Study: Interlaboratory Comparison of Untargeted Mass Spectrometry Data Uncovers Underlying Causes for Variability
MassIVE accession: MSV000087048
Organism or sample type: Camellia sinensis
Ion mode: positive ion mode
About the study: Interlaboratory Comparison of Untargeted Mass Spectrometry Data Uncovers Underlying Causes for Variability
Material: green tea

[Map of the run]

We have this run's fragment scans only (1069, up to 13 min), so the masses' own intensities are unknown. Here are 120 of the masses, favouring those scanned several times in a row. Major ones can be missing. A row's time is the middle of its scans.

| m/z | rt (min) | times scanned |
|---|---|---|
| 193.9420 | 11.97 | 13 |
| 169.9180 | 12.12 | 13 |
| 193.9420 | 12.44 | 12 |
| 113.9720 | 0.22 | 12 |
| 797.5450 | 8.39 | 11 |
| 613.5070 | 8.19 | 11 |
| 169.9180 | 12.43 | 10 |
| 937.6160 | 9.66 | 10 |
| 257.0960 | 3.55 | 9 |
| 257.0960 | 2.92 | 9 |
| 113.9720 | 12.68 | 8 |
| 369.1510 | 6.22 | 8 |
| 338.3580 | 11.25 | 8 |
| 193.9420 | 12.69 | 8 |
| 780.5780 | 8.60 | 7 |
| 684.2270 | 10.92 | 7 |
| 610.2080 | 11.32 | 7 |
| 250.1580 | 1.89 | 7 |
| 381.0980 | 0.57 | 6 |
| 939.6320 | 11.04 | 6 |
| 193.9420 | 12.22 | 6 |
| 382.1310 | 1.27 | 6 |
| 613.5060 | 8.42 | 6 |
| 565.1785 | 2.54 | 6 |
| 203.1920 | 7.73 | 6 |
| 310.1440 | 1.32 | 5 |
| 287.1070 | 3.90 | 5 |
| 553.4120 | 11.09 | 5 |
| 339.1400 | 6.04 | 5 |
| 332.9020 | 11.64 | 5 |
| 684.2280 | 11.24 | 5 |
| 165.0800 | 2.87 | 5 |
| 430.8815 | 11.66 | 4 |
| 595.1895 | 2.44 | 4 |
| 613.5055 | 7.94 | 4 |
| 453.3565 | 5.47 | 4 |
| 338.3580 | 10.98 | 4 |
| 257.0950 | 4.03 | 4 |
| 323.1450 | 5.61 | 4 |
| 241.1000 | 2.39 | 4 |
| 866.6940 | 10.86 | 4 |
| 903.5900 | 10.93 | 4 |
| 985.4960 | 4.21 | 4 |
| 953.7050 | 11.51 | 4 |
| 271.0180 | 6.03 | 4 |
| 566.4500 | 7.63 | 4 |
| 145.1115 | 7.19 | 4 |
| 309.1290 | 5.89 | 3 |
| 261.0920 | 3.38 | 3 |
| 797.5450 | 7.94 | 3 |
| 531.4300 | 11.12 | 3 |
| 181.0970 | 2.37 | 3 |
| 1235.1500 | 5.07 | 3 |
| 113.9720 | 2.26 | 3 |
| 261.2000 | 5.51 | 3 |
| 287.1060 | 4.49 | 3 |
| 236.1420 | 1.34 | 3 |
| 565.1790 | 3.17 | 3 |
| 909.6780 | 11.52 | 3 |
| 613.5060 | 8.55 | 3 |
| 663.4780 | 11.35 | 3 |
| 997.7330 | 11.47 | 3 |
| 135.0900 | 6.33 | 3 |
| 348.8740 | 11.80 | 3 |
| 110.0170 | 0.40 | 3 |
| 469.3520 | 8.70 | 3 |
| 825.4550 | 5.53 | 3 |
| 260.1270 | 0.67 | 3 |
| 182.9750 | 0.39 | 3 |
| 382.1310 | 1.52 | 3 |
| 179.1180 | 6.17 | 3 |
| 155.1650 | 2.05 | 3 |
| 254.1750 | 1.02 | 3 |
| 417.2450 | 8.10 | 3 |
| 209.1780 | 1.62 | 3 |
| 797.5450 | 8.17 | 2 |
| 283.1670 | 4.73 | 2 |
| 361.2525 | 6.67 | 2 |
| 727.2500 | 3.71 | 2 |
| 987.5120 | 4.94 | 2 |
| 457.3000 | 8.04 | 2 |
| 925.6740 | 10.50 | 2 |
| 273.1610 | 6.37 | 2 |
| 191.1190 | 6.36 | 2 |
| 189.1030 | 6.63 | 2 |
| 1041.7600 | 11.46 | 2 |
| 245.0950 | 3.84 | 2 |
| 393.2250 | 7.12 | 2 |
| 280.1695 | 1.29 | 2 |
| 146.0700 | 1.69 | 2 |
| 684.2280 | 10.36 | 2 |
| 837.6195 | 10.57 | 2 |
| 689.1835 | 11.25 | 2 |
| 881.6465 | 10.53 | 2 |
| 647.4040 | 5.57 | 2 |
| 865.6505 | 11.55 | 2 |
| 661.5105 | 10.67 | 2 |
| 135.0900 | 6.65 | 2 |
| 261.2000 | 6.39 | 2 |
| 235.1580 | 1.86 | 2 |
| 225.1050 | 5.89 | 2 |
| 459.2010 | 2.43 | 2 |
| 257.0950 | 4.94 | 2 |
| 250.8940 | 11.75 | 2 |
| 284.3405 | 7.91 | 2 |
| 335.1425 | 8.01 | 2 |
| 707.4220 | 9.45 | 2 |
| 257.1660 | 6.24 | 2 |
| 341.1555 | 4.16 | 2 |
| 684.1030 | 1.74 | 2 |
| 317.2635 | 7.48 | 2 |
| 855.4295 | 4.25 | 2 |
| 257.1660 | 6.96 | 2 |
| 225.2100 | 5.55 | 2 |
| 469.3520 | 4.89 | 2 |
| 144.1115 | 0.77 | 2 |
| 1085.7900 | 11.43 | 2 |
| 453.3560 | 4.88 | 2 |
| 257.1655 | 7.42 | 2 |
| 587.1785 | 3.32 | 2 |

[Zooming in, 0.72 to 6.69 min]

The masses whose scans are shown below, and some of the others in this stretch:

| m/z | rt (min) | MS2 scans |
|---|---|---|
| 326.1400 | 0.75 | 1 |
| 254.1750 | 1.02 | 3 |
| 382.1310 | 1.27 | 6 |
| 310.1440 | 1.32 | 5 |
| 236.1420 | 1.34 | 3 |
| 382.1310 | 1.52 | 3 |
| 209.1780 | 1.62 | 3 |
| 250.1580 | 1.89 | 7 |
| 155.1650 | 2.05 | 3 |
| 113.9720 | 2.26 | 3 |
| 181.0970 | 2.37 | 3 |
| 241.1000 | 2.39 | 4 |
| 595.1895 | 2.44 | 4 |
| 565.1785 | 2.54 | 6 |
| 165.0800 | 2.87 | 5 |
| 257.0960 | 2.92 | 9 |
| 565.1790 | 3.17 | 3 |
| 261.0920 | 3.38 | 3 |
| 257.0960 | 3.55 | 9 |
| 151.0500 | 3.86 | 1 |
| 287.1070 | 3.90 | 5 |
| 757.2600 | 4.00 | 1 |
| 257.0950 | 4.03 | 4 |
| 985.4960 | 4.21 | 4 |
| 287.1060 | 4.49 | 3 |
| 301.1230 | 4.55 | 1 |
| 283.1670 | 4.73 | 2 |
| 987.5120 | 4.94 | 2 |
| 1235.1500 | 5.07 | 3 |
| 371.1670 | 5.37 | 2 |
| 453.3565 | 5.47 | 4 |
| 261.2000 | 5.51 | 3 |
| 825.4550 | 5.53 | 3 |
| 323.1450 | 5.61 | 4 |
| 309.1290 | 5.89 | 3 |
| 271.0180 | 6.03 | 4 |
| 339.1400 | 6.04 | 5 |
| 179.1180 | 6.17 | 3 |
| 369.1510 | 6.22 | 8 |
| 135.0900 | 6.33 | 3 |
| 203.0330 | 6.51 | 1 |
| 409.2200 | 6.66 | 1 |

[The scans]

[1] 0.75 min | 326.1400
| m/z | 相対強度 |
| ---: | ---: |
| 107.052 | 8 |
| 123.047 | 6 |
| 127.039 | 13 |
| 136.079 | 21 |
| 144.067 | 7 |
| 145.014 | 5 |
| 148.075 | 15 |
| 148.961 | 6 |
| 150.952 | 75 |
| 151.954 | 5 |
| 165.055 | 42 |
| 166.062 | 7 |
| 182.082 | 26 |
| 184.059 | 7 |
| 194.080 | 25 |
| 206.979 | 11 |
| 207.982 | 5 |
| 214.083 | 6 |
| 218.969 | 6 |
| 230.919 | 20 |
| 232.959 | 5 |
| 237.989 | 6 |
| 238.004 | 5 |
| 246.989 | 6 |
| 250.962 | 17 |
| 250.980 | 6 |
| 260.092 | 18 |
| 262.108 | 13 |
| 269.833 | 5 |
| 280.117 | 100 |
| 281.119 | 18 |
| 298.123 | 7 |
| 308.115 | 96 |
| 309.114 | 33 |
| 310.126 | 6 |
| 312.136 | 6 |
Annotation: Reads as calcium adduct ion (CaC10H28N3O4S+).

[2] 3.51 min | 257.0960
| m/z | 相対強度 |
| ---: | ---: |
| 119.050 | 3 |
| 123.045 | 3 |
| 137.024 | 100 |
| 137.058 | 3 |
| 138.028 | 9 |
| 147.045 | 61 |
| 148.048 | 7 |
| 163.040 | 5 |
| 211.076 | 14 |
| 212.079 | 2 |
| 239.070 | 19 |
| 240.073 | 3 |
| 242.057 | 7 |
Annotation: Reads as calcium adduct ion (CaC11H18N2ONa+).

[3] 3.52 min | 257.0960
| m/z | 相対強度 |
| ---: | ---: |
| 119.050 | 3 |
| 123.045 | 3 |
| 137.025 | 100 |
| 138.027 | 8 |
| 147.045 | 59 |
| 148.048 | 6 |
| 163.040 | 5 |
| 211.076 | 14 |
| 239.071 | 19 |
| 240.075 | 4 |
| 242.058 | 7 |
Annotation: Reads as calcium adduct ion (CaC11H18N2ONa+).

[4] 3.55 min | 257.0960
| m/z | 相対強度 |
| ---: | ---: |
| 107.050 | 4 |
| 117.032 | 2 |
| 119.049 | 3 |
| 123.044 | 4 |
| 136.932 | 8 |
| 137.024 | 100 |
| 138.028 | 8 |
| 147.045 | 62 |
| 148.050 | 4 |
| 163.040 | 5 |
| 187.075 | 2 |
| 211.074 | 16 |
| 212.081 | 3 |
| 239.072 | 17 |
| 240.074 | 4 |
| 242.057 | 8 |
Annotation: Reads as calcium adduct ion (CaC11H18N2ONa+).

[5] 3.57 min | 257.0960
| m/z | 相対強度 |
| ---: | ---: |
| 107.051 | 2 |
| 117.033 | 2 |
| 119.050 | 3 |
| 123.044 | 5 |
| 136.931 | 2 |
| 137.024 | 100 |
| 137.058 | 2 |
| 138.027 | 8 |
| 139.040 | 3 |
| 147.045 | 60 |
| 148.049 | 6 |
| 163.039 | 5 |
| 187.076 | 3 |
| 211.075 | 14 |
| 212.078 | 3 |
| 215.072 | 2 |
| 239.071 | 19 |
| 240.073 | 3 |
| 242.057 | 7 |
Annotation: Reads as calcium adduct ion (CaC11H18N2ONa+).

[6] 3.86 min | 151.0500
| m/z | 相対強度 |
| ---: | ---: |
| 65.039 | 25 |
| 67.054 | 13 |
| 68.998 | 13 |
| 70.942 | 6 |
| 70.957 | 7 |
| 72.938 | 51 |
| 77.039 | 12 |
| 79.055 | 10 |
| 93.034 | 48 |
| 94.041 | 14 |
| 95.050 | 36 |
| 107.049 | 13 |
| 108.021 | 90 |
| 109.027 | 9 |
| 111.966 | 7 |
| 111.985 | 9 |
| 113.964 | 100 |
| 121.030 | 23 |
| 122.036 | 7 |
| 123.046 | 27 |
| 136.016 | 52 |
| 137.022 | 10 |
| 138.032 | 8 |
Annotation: Ion formula probably C7H7N2O2+.

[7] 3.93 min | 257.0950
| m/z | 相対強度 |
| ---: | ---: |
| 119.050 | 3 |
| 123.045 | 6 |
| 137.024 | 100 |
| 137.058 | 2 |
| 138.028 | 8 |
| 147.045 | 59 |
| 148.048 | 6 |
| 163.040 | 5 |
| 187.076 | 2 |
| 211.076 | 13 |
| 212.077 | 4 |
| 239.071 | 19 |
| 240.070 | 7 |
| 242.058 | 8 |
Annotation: Reads as calcium adduct ion (CaC11H18N2ONa+).

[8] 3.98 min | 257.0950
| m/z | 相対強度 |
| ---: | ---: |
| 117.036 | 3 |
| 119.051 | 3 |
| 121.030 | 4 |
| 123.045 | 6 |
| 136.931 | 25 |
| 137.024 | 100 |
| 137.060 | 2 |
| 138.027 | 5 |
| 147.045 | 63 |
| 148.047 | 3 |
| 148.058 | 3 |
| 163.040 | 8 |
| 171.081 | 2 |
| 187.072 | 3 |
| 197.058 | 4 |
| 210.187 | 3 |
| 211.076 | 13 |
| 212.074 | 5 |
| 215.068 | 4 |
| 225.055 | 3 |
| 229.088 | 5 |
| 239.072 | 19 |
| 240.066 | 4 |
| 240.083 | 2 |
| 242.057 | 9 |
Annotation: Reads as calcium adduct ion (CaC11H18N2ONa+).

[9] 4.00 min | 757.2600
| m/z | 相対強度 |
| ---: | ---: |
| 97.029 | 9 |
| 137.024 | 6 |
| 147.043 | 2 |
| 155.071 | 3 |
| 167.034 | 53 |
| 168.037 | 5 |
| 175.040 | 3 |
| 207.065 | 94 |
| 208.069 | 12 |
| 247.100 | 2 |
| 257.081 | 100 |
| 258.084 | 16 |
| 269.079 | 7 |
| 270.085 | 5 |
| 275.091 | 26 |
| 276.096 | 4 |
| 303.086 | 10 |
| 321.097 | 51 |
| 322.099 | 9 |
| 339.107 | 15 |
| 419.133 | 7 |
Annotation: Ion formula probably C34H45O19+.
Annotated peaks:
97.029 C5H5O2+
137.024 C7H5O3+
167.034 C8H7O4+
207.065 C11H11O4+
257.081 C15H13O4+
269.079 C16H13O4+
275.091 C15H15O5+
303.086 C16H15O6+
321.097 C16H17O7+
339.107 C16H19O8+
419.133 C21H23O9+

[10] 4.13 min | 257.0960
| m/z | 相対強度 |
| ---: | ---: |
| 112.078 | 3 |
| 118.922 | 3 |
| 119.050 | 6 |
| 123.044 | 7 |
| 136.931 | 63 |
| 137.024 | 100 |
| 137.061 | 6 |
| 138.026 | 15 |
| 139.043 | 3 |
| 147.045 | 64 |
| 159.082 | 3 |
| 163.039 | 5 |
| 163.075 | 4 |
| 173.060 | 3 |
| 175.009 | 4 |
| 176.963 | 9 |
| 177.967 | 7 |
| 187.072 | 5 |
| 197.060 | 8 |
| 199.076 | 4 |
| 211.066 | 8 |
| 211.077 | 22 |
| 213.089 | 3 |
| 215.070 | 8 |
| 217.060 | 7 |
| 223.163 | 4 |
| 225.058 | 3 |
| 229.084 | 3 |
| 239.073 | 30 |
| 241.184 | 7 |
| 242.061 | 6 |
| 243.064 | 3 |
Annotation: Reads as calcium adduct ion (CaC11H18N2ONa+).

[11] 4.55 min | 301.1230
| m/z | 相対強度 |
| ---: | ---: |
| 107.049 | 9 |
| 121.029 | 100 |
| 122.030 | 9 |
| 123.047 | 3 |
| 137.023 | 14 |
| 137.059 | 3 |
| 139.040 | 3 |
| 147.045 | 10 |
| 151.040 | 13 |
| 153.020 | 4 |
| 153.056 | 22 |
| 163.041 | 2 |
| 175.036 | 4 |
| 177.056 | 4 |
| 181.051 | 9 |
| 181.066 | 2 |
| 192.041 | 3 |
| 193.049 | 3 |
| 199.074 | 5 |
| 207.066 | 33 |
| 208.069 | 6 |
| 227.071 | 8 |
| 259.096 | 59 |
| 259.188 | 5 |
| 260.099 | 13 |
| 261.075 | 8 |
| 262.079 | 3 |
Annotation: Reads as calcium adduct ion (CaC13H22N2O2Na+).

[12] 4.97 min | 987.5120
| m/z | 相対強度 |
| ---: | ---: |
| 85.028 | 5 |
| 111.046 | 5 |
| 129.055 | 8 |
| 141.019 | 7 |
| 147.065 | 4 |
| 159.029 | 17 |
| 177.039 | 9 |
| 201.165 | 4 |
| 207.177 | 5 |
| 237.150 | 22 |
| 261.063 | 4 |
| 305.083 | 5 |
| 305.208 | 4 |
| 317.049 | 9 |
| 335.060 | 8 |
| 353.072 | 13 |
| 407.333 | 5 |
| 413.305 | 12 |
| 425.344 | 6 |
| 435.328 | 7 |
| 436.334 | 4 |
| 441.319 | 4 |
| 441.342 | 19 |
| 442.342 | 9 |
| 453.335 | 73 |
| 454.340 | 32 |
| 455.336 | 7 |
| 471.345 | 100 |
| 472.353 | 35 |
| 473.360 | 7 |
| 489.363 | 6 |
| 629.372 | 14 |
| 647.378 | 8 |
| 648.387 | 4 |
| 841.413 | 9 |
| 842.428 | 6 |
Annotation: Ion C49H79O20+, likely [M+H]+ of C49H78O20; structure open.
Annotated peaks:
85.028 C4H5O2+
129.055 C6H9O3+
141.019 C6H5O4+
159.029 C6H7O5+
177.039 C6H9O6+
201.165 C15H21+
237.150 C14H21O3+
305.083 C19H13O4+
317.049 C12H13O10+
335.060 C12H15O11+
353.072 C12H17O12+
413.305 C27H41O3+
425.344 C29H45O2+
453.335 C30H45O3+
455.336 C26H47O6+
471.345 C30H47O4+
473.360 C30H49O4+
647.378 C36H55O10+
841.413 C38H65O20+

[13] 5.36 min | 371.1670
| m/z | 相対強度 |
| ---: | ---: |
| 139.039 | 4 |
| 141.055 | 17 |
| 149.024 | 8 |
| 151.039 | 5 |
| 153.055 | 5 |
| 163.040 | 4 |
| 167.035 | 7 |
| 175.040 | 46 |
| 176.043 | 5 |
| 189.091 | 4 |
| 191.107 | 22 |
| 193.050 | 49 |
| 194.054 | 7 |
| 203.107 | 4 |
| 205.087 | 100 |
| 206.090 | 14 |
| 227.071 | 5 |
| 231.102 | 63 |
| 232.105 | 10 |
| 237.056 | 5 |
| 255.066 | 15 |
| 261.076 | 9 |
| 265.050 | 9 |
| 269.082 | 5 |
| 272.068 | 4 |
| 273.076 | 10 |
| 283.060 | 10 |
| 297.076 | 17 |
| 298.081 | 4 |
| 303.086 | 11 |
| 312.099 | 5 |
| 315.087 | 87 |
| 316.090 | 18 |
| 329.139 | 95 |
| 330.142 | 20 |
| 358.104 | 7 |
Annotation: Reads as metal adduct ion.

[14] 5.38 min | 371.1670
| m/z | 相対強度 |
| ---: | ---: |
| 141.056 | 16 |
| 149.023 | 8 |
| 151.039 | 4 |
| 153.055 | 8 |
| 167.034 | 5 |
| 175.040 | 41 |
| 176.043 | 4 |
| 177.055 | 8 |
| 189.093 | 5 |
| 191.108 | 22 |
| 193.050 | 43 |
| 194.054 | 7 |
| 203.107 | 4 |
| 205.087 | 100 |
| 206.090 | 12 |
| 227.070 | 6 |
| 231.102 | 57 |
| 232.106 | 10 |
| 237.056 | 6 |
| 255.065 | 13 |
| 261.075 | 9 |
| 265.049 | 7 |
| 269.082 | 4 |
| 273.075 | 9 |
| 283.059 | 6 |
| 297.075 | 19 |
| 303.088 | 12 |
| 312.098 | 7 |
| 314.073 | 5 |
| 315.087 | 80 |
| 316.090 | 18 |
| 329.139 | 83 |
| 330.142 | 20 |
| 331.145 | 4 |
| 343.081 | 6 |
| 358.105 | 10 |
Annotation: Reads as metal adduct ion.

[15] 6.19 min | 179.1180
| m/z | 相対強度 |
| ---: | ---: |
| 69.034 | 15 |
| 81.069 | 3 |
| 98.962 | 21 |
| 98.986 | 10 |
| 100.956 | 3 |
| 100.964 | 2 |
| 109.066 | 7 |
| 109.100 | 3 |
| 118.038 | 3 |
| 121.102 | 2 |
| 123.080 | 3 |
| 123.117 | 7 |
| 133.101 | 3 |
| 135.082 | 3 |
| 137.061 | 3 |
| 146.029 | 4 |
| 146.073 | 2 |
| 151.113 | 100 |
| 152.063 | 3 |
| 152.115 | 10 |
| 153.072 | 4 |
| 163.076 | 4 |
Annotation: Ion formula probably C10H15N2O+. The call may need more than this one scan.

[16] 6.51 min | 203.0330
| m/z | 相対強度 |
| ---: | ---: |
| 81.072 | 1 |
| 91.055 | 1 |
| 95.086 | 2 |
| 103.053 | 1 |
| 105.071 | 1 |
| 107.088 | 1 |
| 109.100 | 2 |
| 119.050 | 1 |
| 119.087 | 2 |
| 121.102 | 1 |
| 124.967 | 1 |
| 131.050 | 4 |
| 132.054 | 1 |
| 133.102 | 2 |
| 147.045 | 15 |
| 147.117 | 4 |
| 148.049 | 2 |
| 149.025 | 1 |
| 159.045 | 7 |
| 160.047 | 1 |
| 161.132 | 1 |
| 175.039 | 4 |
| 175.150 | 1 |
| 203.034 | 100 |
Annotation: Ion formula probably C11H7O4+. The call may need more than this one scan.
Candidates for C11H6O4 [M+H]+, with the chance of each:
Bergaptol, O=c1ccc2c(O)c3ccoc3cc2o1: 7%
Isobergaptol, O=c1ccc2c(O)cc3occc3c2o1: 5%
O=c1ccc2cc3c(cc2o1)OC1OC31: 5%
something else: 83%
Annotated peaks:
119.050 C8H7O+ (C3O3 lost)
131.050 C9H7O+ (C2O3 lost)
147.045 C9H7O2+ (C2O2 lost)
159.045 C10H7O2+ (CO2 lost)
175.039 C10H7O3+ (CO lost)
203.034 C11H7O4+ (precursor)

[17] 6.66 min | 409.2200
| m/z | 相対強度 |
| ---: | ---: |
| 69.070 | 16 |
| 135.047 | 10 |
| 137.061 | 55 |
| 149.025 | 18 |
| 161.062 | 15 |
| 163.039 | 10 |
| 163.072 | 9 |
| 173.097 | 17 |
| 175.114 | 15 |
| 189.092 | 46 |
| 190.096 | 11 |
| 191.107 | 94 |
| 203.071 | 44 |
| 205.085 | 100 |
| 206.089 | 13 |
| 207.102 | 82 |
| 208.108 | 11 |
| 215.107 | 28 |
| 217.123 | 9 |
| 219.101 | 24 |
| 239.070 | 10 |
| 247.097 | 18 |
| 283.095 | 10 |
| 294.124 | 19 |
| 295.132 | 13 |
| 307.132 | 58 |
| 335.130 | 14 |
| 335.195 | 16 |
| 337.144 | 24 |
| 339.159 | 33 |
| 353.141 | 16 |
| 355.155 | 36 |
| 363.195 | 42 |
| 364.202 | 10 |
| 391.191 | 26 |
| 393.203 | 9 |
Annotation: Reads as calcium adduct ion (CaC16H37N2O7+).

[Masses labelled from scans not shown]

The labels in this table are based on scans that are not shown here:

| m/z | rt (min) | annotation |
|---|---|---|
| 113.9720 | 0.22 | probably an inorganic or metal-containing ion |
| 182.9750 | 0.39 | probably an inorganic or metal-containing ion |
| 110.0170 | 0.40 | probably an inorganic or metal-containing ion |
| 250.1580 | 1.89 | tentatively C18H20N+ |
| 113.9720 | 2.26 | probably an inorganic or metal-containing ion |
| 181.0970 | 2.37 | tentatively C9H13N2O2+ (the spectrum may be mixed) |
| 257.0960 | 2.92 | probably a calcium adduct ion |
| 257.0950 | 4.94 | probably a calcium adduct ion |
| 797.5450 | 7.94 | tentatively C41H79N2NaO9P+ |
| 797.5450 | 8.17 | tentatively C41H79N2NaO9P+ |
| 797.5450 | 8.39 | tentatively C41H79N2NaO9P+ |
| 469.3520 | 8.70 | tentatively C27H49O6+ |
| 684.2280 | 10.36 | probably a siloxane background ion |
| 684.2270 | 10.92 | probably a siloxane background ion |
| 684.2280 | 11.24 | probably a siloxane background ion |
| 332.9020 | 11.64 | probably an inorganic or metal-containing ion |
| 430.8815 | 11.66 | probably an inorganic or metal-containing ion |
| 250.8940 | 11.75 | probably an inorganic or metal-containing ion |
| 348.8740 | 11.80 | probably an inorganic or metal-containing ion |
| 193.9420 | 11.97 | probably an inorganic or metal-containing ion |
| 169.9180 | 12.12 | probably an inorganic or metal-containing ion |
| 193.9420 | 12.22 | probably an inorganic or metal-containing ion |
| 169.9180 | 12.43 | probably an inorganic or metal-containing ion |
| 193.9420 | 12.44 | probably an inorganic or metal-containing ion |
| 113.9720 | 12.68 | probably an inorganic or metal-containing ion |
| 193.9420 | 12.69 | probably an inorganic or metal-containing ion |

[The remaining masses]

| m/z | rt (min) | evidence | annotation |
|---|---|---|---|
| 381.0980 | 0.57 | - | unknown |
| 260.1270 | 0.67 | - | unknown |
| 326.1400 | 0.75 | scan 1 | probably a calcium adduct ion |
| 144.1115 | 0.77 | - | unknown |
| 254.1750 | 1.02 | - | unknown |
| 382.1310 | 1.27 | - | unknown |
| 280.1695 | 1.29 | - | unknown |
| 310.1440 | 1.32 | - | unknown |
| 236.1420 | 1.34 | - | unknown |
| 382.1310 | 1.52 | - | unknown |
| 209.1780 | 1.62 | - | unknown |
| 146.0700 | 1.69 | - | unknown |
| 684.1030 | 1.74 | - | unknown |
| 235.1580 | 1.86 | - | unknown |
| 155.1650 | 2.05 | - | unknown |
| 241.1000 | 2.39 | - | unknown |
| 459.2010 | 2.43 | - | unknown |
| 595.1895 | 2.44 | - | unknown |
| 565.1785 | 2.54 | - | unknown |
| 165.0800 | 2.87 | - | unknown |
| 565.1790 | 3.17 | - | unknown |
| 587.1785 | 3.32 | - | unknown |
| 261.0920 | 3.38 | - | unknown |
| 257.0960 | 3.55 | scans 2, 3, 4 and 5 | probably a calcium adduct ion |
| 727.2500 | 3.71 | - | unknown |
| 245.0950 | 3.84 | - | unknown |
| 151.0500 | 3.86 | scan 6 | tentatively C7H7N2O2+ |
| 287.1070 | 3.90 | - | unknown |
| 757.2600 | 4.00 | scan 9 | tentatively C34H45O19+ |
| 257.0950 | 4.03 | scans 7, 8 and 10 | probably a calcium adduct ion |
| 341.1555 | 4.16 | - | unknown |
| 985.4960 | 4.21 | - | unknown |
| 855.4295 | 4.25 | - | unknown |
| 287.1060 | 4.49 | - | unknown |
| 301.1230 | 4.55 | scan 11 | probably a calcium adduct ion |
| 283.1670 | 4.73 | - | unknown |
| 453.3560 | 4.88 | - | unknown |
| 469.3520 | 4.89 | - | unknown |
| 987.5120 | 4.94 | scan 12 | probably C49H78O20 [M+H]+ |
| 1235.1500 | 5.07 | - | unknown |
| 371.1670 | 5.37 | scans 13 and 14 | probably a metal adduct ion |
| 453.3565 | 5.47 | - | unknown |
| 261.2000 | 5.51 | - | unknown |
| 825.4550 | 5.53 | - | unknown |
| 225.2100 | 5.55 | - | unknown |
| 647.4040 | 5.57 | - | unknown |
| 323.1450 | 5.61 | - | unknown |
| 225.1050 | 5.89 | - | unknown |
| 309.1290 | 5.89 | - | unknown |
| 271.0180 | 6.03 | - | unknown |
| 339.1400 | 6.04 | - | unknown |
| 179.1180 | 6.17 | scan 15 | tentatively C10H15N2O+ |
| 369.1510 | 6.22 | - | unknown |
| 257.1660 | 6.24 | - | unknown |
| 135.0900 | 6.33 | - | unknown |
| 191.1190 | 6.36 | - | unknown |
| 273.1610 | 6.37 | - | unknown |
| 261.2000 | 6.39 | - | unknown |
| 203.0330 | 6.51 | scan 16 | tentatively C11H7O4+ |
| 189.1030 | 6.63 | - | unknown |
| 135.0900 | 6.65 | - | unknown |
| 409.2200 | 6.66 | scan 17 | probably a calcium adduct ion |
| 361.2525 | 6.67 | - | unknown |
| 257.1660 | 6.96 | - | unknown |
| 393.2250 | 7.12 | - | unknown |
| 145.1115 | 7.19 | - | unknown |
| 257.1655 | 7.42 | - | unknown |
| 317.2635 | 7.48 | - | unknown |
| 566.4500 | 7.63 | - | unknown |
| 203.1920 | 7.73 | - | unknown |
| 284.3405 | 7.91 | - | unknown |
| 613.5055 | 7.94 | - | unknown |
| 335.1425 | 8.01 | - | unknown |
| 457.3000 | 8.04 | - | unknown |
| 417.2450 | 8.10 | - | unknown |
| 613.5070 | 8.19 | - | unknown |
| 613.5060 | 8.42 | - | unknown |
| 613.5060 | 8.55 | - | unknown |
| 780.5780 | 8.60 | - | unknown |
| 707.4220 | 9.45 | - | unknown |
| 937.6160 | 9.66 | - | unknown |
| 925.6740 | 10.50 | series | probably an ethoxylated polymer, one of a series 44.026 Da apart in neutral mass |
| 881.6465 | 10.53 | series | probably an ethoxylated polymer, one of a series 44.026 Da apart in neutral mass |
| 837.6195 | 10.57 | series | probably an ethoxylated polymer, one of a series 44.026 Da apart in neutral mass |
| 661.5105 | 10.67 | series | probably an ethoxylated polymer, one of a series 44.026 Da apart in neutral mass |
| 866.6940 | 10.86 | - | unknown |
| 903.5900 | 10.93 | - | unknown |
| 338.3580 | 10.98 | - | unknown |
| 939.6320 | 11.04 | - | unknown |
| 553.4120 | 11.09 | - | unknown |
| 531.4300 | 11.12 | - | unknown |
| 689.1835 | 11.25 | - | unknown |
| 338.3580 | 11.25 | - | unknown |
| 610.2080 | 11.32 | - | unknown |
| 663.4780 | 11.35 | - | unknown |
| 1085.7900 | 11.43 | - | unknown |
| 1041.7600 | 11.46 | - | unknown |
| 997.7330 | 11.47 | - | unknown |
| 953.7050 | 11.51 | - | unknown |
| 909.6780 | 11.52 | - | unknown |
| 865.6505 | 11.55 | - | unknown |